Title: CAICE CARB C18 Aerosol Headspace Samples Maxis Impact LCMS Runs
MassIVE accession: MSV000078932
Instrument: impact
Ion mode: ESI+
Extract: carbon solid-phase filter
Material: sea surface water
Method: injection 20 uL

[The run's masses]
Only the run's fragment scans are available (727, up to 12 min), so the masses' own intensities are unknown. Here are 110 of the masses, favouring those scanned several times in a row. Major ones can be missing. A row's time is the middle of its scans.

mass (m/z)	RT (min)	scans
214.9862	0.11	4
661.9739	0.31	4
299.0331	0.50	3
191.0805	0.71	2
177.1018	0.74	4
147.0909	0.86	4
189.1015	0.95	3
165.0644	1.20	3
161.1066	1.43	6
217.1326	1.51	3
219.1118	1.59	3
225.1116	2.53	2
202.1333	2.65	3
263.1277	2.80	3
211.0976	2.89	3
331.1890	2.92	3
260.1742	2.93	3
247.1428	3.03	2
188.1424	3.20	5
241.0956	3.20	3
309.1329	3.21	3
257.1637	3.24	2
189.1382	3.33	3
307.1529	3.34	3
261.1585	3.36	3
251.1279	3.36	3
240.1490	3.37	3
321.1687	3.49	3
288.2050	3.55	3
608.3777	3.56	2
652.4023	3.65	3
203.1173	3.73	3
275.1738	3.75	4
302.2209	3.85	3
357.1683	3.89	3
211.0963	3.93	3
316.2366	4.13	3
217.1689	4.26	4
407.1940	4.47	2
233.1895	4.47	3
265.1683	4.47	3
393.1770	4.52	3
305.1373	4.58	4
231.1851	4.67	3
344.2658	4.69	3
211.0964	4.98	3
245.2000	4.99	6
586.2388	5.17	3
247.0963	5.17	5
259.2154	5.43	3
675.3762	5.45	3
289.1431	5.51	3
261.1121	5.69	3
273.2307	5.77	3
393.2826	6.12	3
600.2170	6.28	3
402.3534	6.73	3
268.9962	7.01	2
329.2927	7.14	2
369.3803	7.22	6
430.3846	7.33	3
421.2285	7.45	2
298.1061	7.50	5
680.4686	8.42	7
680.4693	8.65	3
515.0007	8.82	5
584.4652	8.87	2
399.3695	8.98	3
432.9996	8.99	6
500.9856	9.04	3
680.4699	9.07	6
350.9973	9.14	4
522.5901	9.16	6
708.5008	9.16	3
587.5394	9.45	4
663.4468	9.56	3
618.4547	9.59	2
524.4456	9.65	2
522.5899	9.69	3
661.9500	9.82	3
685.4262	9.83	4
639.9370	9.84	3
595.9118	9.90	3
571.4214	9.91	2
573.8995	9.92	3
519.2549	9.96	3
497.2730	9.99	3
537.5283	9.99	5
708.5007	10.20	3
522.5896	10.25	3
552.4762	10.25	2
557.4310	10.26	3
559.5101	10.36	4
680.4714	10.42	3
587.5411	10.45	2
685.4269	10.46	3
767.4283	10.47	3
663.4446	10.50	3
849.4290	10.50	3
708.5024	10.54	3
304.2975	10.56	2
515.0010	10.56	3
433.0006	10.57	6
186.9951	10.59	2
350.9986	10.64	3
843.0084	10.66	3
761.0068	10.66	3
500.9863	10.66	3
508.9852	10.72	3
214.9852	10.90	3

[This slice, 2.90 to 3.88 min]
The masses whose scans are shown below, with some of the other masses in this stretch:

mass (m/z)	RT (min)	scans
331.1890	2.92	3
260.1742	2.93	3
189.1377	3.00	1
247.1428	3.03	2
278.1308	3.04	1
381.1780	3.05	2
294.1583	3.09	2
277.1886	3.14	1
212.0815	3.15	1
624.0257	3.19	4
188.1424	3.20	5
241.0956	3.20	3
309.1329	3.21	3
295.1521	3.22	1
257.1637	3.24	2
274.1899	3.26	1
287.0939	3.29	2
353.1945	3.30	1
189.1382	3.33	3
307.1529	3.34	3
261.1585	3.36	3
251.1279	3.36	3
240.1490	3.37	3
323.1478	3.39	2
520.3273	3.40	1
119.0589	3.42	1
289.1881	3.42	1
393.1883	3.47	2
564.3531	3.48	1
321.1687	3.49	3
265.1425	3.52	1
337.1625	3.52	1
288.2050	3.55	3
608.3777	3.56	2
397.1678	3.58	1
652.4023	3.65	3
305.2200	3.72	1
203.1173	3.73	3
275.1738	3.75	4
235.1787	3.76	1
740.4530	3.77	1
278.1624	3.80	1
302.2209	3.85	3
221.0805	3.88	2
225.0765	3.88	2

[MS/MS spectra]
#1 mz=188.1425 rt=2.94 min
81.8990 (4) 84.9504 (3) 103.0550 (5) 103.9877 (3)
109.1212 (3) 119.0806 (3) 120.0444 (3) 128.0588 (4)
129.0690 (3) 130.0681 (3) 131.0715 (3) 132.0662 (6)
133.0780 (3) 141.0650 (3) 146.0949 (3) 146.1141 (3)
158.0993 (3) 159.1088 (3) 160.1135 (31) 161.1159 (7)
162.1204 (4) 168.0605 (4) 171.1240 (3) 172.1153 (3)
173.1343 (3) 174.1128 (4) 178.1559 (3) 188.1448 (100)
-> Ion C13H18N+, likely [M+H]+ of C13H17N; structure open.

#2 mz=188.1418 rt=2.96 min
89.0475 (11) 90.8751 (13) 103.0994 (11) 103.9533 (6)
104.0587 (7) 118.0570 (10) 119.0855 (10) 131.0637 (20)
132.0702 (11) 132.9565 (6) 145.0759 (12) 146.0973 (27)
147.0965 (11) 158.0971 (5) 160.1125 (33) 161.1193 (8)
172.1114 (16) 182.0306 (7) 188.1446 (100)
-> Ion C13H18N+, likely [M+H]+ of C13H17N; structure open.

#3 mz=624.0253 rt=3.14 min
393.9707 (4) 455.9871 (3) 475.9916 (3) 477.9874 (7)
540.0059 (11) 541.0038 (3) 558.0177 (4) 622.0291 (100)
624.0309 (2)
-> Likely inorganic or metal-containing ion. A better scan would help confirm this.

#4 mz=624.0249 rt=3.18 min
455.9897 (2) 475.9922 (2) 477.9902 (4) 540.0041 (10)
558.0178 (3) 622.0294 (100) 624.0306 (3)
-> Likely inorganic or metal-containing ion. A better scan would help confirm this.

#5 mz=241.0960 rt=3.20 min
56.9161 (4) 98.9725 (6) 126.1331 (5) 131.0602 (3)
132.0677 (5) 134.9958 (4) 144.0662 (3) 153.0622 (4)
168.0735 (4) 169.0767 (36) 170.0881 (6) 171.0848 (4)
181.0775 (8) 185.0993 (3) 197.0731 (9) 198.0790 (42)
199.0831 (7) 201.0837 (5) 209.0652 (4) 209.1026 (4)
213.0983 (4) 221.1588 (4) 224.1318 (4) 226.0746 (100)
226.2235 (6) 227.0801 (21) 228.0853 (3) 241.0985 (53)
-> Ion C14H13N2O2+, likely [M+H]+ of C14H12N2O2; structure open.
Assigned peaks:
241.0985 precursor
197.0731 C12H9N2O+ loss of C2H4O
181.0775 C12H9N2+ loss of C2H4O2
169.0767 C11H9N2+ loss of C3H4O2
Ranked candidates for C14H12N2O2 [M+H]+:
2-(1H-benzimidazol-2-yl)-6-methoxyphenol, COc1cccc(-c2nc3ccccc3[nH]2)c1O: 0.22
4-(1H-benzimidazol-2-yl)-2-methoxyphenol, COc1cc(-c2nc3ccccc3[nH]2)ccc1O: 0.12
not listed: 0.66

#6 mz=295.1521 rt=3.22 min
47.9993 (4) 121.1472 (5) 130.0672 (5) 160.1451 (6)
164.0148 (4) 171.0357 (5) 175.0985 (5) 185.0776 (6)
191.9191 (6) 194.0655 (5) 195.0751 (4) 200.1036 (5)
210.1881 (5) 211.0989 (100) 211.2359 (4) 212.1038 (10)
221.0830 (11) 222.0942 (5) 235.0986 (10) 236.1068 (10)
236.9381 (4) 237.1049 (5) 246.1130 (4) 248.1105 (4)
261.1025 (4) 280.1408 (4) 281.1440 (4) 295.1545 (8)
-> Formula candidates: C16H23O5+ 0.61. The first would be C16H22O5 as [M+H]+. Under C16H23O5+: fragment formulas: 235.0986 C13H15O4+, 221.0830 C12H13O4+, 211.0989 C11H15O4+, 175.0985 C8H15O4+.

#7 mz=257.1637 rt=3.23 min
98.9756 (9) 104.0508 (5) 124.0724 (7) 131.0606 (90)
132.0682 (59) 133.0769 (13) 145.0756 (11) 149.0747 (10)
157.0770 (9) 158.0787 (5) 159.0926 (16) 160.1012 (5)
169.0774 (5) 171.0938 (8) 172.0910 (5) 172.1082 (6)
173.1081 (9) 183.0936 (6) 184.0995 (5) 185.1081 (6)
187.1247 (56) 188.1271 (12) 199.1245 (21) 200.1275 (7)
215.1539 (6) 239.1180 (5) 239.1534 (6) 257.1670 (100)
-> Composition C16H21N2O+; not identified further. Class: Benzimidazoles.
Assigned peaks:
257.1670 precursor
239.1534 C16H19N2+ loss of H2O
215.1539 C14H19N2+ loss of C2H2O
199.1245 C13H15N2+ loss of C3H6O
187.1247 C12H15N2+ loss of C4H6O
185.1081 C12H13N2+ loss of C4H8O
183.0936 C12H11N2+ loss of C4H10O
173.1081 C11H13N2+ loss of C5H8O
169.0774 C11H9N2+ loss of C5H12O
159.0926 C10H11N2+ loss of C6H10O
157.0770 C10H9N2+ loss of C6H12O
145.0756 C9H9N2+ loss of C7H12O
133.0769 C8H9N2+ loss of C8H12O
131.0606 C8H7N2+ loss of C8H14O
104.0508 C7H6N+ loss of C9H15NO

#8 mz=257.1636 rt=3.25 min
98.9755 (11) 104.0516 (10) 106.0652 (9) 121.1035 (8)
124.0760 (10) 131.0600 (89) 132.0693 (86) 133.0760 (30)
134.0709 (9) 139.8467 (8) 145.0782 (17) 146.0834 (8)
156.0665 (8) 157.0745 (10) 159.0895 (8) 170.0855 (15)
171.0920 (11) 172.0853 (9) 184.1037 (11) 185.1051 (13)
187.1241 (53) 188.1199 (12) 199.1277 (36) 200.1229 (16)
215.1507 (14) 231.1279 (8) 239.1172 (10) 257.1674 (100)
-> Ion C16H21N2O+, likely [M+H]+ of C16H20N2O; structure open. Class: Benzimidazoles.
Assigned peaks:
257.1674 precursor
187.1241 C12H15N2+ loss of C4H6O
171.0920 C11H11N2+ loss of C5H10O
157.0745 C10H9N2+ loss of C6H12O
133.0760 C8H9N2+ loss of C8H12O
131.0600 C8H7N2+ loss of C8H14O
124.0760 C7H10NO+ loss of C9H11N
106.0652 C7H8N+ loss of C9H13NO

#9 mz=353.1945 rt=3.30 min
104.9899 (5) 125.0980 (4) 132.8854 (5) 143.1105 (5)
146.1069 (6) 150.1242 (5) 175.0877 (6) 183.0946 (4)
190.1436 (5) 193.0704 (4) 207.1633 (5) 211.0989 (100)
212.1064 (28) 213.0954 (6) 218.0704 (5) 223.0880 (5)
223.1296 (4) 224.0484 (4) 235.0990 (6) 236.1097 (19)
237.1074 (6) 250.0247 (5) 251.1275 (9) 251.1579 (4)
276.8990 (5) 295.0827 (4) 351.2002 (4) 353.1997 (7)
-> Formula candidates: C20H25N4O2+ 0.16.

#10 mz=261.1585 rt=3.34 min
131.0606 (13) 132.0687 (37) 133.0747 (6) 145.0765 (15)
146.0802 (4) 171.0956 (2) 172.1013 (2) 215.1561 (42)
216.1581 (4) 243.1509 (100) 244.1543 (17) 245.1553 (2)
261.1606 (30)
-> Ion C15H21N2O2+, likely [M+H]+ of C15H20N2O2; structure open.
Assigned peaks:
261.1606 precursor
243.1509 C15H19N2O+ loss of H2O
215.1561 C14H19N2+ loss of CH2O2
145.0765 C9H9N2+ loss of C6H12O2
131.0606 C8H7N2+ loss of C7H14O2
Ranked candidates for C15H20N2O2 [M+H]+:
O=C(O)CCCCCCCc1nc2ccccc2[nH]1 (in silico): 0.21
not listed: 0.79

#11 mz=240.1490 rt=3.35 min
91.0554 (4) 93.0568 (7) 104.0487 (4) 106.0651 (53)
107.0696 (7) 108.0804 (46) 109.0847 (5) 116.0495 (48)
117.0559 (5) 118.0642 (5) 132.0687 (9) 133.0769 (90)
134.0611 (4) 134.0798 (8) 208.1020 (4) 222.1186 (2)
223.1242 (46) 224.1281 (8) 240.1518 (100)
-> Putatively Ditolylguanidine (C15H17N3, [M+H]+): c1ccc(C)c(NC(N)=Nc2ccccc2C)c1 A positional isomer or stereoisomer could give the same spectrum. Compound class: Benzene and substituted derivatives.
Assigned peaks:
240.1518 precursor
223.1242 C15H15N2+ loss of NH3
133.0769 C8H9N2+ loss of C7H9N
118.0642 C8H8N+ loss of C7H10N2
116.0495 C8H6N+ loss of C7H12N2
108.0804 C7H10N+ loss of C8H8N2
106.0651 C7H8N+ loss of C8H10N2
91.0554 C7H7+ loss of C8H11N3

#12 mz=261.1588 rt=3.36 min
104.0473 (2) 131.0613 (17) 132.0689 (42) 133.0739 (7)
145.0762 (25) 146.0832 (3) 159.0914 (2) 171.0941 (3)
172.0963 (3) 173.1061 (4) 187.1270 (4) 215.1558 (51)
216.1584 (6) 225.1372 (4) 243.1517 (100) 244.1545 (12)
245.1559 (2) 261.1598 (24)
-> Ion C15H21N2O2+, likely [M+H]+ of C15H20N2O2; structure open.
Assigned peaks:
261.1598 precursor
243.1517 C15H19N2O+ loss of H2O
215.1558 C14H19N2+ loss of CH2O2
145.0762 C9H9N2+ loss of C6H12O2
131.0613 C8H7N2+ loss of C7H14O2
Ranked candidates for C15H20N2O2 [M+H]+:
O=C(O)CCCCCCCc1nc2ccccc2[nH]1 (in silico): 0.21
not listed: 0.79

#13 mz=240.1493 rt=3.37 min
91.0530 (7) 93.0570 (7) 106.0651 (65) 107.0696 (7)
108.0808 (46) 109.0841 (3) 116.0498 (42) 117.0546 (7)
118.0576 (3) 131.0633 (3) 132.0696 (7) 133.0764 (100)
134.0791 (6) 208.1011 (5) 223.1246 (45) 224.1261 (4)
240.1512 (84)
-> Putatively Ditolylguanidine (C15H17N3, [M+H]+): Cc1ccccc1N=C(N)Nc1ccccc1C No standard was run, so an isomer is possible. Class: Benzenoids / Benzene and substituted derivatives.
Assigned peaks:
240.1512 precursor
223.1246 C15H15N2+ loss of NH3
133.0764 C8H9N2+ loss of C7H9N
116.0498 C8H6N+ loss of C7H12N2
108.0808 C7H10N+ loss of C8H8N2
106.0651 C7H8N+ loss of C8H10N2
91.0530 C7H7+ loss of C8H11N3

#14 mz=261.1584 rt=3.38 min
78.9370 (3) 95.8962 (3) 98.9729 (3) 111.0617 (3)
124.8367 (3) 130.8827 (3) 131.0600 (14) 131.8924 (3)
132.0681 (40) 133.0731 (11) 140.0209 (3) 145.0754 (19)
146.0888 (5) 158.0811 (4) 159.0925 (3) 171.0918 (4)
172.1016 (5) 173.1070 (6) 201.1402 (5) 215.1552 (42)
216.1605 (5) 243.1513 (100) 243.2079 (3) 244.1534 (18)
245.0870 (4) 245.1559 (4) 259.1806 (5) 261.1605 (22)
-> Ion C15H21N2O2+, likely [M+H]+ of C15H20N2O2; structure open.
Assigned peaks:
261.1605 precursor
243.1513 C15H19N2O+ loss of H2O
215.1552 C14H19N2+ loss of CH2O2
201.1402 C13H17N2+ loss of C2H4O2
173.1070 C11H13N2+ loss of C4H8O2
145.0754 C9H9N2+ loss of C6H12O2
131.0600 C8H7N2+ loss of C7H14O2
Ranked candidates for C15H20N2O2 [M+H]+:
O=C(O)CCCCCCCc1nc2ccccc2[nH]1 (in silico): 0.21
not listed: 0.79

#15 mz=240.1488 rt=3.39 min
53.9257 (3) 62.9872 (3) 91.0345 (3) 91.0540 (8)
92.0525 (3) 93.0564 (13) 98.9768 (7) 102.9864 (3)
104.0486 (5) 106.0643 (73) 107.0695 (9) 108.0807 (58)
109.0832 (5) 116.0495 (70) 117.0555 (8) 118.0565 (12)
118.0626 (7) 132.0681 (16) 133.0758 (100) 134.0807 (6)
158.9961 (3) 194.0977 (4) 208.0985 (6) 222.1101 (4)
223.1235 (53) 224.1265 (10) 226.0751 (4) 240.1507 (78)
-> Level 2: Ditolylguanidine | C15H17N3 | [M+H]+ | Cc1ccccc1N=C(N)Nc1ccccc1C Regioisomers cannot be ruled out by MS2. Class: Benzenoids / Benzene and substituted derivatives.
Assigned peaks:
240.1507 precursor
223.1235 C15H15N2+ loss of NH3
133.0758 C8H9N2+ loss of C7H9N
116.0495 C8H6N+ loss of C7H12N2
108.0807 C7H10N+ loss of C8H8N2
106.0643 C7H8N+ loss of C8H10N2
91.0540 C7H7+ loss of C8H11N3

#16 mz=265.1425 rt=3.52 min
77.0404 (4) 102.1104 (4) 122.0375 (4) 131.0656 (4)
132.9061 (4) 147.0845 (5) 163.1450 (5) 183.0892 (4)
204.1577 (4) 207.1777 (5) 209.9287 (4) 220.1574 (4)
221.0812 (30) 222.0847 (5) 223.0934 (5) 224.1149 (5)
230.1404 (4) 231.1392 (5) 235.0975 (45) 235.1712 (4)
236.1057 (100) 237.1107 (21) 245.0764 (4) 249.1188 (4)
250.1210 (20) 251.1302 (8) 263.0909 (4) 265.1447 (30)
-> Formula candidates: C15H21O4+ 0.78. Under C15H21O4+: fragment formulas: 251.1302 C14H19O4+, 235.0975 C13H15O4+, 221.0812 C12H13O4+.

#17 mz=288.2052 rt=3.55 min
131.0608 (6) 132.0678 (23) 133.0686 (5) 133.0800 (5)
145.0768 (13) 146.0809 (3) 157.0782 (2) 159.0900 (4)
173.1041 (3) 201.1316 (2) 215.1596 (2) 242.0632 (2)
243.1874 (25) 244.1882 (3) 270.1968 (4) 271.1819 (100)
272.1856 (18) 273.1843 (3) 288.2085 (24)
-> Ion C17H26N3O+, likely [M+H]+ of C17H25N3O; structure open.
Assigned peaks:
288.2085 precursor
271.1819 C17H23N2O+ loss of NH3
243.1874 C16H23N2+ loss of CH3NO
159.0900 C10H11N2+ loss of C7H15NO
145.0768 C9H9N2+ loss of C8H17NO
131.0608 C8H7N2+ loss of C9H19NO
Ranked candidates for C17H25N3O [M+H]+:
NC(=O)CCCCCCCCCc1nc2ccccc2[nH]1 (in silico): 0.14
not listed: 0.86

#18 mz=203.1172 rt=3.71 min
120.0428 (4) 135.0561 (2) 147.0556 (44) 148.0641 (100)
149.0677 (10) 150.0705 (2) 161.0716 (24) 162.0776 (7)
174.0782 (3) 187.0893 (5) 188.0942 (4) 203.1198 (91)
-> Ion C12H15N2O+, likely [M+H]+ of C12H14N2O; structure open. Class: Benzimidazoles.
Assigned peaks:
203.1198 precursor
161.0716 C9H9N2O+ loss of C3H6
147.0556 C8H7N2O+ loss of C4H8

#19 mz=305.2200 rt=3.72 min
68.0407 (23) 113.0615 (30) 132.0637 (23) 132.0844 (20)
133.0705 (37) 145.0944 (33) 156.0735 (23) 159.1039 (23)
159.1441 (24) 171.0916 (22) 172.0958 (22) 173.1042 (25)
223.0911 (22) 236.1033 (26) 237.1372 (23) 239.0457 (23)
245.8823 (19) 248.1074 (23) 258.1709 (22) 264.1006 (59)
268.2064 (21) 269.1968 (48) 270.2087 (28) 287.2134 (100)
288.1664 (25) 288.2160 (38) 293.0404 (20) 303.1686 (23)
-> Small ions: 132.0637 C5H10NO3+, 113.0615 C6H9O2+.

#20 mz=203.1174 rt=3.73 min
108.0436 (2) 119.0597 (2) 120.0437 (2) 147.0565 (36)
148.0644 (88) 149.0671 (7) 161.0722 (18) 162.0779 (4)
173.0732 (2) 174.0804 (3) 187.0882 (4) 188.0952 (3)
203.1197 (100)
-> Ion C12H15N2O+, likely [M+H]+ of C12H14N2O; structure open. Class: Benzimidazoles.
Assigned peaks:
203.1197 precursor
187.0882 C11H11N2O+ loss of CH4
161.0722 C9H9N2O+ loss of C3H6
147.0565 C8H7N2O+ loss of C4H8

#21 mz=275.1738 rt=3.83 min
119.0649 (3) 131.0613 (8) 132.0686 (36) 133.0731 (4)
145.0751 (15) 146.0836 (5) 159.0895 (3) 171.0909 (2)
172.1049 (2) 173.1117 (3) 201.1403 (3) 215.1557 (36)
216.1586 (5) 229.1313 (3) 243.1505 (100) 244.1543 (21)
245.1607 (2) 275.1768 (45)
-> Ion C16H23N2O2+, likely [M+H]+ of C16H22N2O2; structure open.
Assigned peaks:
275.1768 precursor
243.1505 C15H19N2O+ loss of CH4O
215.1557 C14H19N2+ loss of C2H4O2
145.0751 C9H9N2+ loss of C7H14O2
131.0613 C8H7N2+ loss of C8H16O2
Ranked candidates for C16H22N2O2 [M+H]+:
COC(=O)CCCCCCCc1nc2ccccc2[nH]1 (in silico): 0.22
not listed: 0.78

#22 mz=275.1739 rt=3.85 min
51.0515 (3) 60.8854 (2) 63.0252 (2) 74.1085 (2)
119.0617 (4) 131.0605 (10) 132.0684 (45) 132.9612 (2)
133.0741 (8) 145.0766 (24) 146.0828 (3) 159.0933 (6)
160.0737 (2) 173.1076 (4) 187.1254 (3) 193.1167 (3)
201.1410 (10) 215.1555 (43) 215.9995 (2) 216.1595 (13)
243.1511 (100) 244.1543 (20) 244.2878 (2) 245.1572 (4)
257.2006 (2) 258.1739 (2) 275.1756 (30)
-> Ion C16H23N2O2+, likely [M+H]+ of C16H22N2O2; structure open.
Assigned peaks:
275.1756 precursor
243.1511 C15H19N2O+ loss of CH4O
215.1555 C14H19N2+ loss of C2H4O2
201.1410 C13H17N2+ loss of C3H6O2
159.0933 C10H11N2+ loss of C6H12O2
145.0766 C9H9N2+ loss of C7H14O2
131.0605 C8H7N2+ loss of C8H16O2
119.0617 C7H7N2+ loss of C9H16O2
Ranked candidates for C16H22N2O2 [M+H]+:
COC(=O)CCCCCCCc1nc2ccccc2[nH]1 (in silico): 0.22
not listed: 0.78

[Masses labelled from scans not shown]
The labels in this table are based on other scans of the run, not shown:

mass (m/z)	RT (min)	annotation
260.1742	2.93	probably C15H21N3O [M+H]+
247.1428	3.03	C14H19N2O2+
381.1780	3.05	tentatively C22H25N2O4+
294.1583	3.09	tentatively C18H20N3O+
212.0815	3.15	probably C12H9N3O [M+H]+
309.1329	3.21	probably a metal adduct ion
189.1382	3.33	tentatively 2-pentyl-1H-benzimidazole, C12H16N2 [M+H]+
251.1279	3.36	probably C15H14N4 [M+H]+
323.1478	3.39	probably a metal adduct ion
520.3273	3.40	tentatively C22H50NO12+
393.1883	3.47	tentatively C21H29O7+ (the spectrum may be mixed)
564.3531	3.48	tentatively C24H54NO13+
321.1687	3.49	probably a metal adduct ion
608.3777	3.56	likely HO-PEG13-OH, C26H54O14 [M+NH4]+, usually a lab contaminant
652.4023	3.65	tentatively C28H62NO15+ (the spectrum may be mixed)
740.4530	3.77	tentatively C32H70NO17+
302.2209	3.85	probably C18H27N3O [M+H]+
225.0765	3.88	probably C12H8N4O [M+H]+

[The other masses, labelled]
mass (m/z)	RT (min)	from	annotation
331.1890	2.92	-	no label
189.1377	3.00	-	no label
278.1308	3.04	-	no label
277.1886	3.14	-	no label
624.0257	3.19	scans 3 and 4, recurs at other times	probably an inorganic or metal-containing ion (perhaps background, or a peak's tail)
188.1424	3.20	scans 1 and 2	probably C13H17N [M+H]+
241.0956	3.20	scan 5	probably C14H12N2O2 [M+H]+
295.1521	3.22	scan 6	no label
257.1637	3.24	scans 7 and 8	probably C16H20N2O [M+H]+
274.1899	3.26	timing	probably [M+NH4]+ of the molecule that gives 257.1637 (C16H20N2O)
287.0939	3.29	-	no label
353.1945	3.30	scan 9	no label
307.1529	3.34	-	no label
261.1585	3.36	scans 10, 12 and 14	probably C15H20N2O2 [M+H]+
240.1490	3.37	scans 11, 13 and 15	putatively Ditolylguanidine, C15H17N3 [M+H]+, usually a lab contaminant
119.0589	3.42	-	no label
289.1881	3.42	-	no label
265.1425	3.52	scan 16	no label
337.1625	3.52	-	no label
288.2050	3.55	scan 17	probably C17H25N3O [M+H]+
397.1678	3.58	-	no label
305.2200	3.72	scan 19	no label
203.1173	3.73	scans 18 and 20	probably C12H14N2O [M+H]+
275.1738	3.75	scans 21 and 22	probably C16H22N2O2 [M+H]+
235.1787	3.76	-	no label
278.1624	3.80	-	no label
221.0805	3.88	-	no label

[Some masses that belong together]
- At 3.24 min, 2 masses probably come from one molecule, C16H20N2O: 257.1637 [M+H]+ and 274.1899 [M+NH4]+.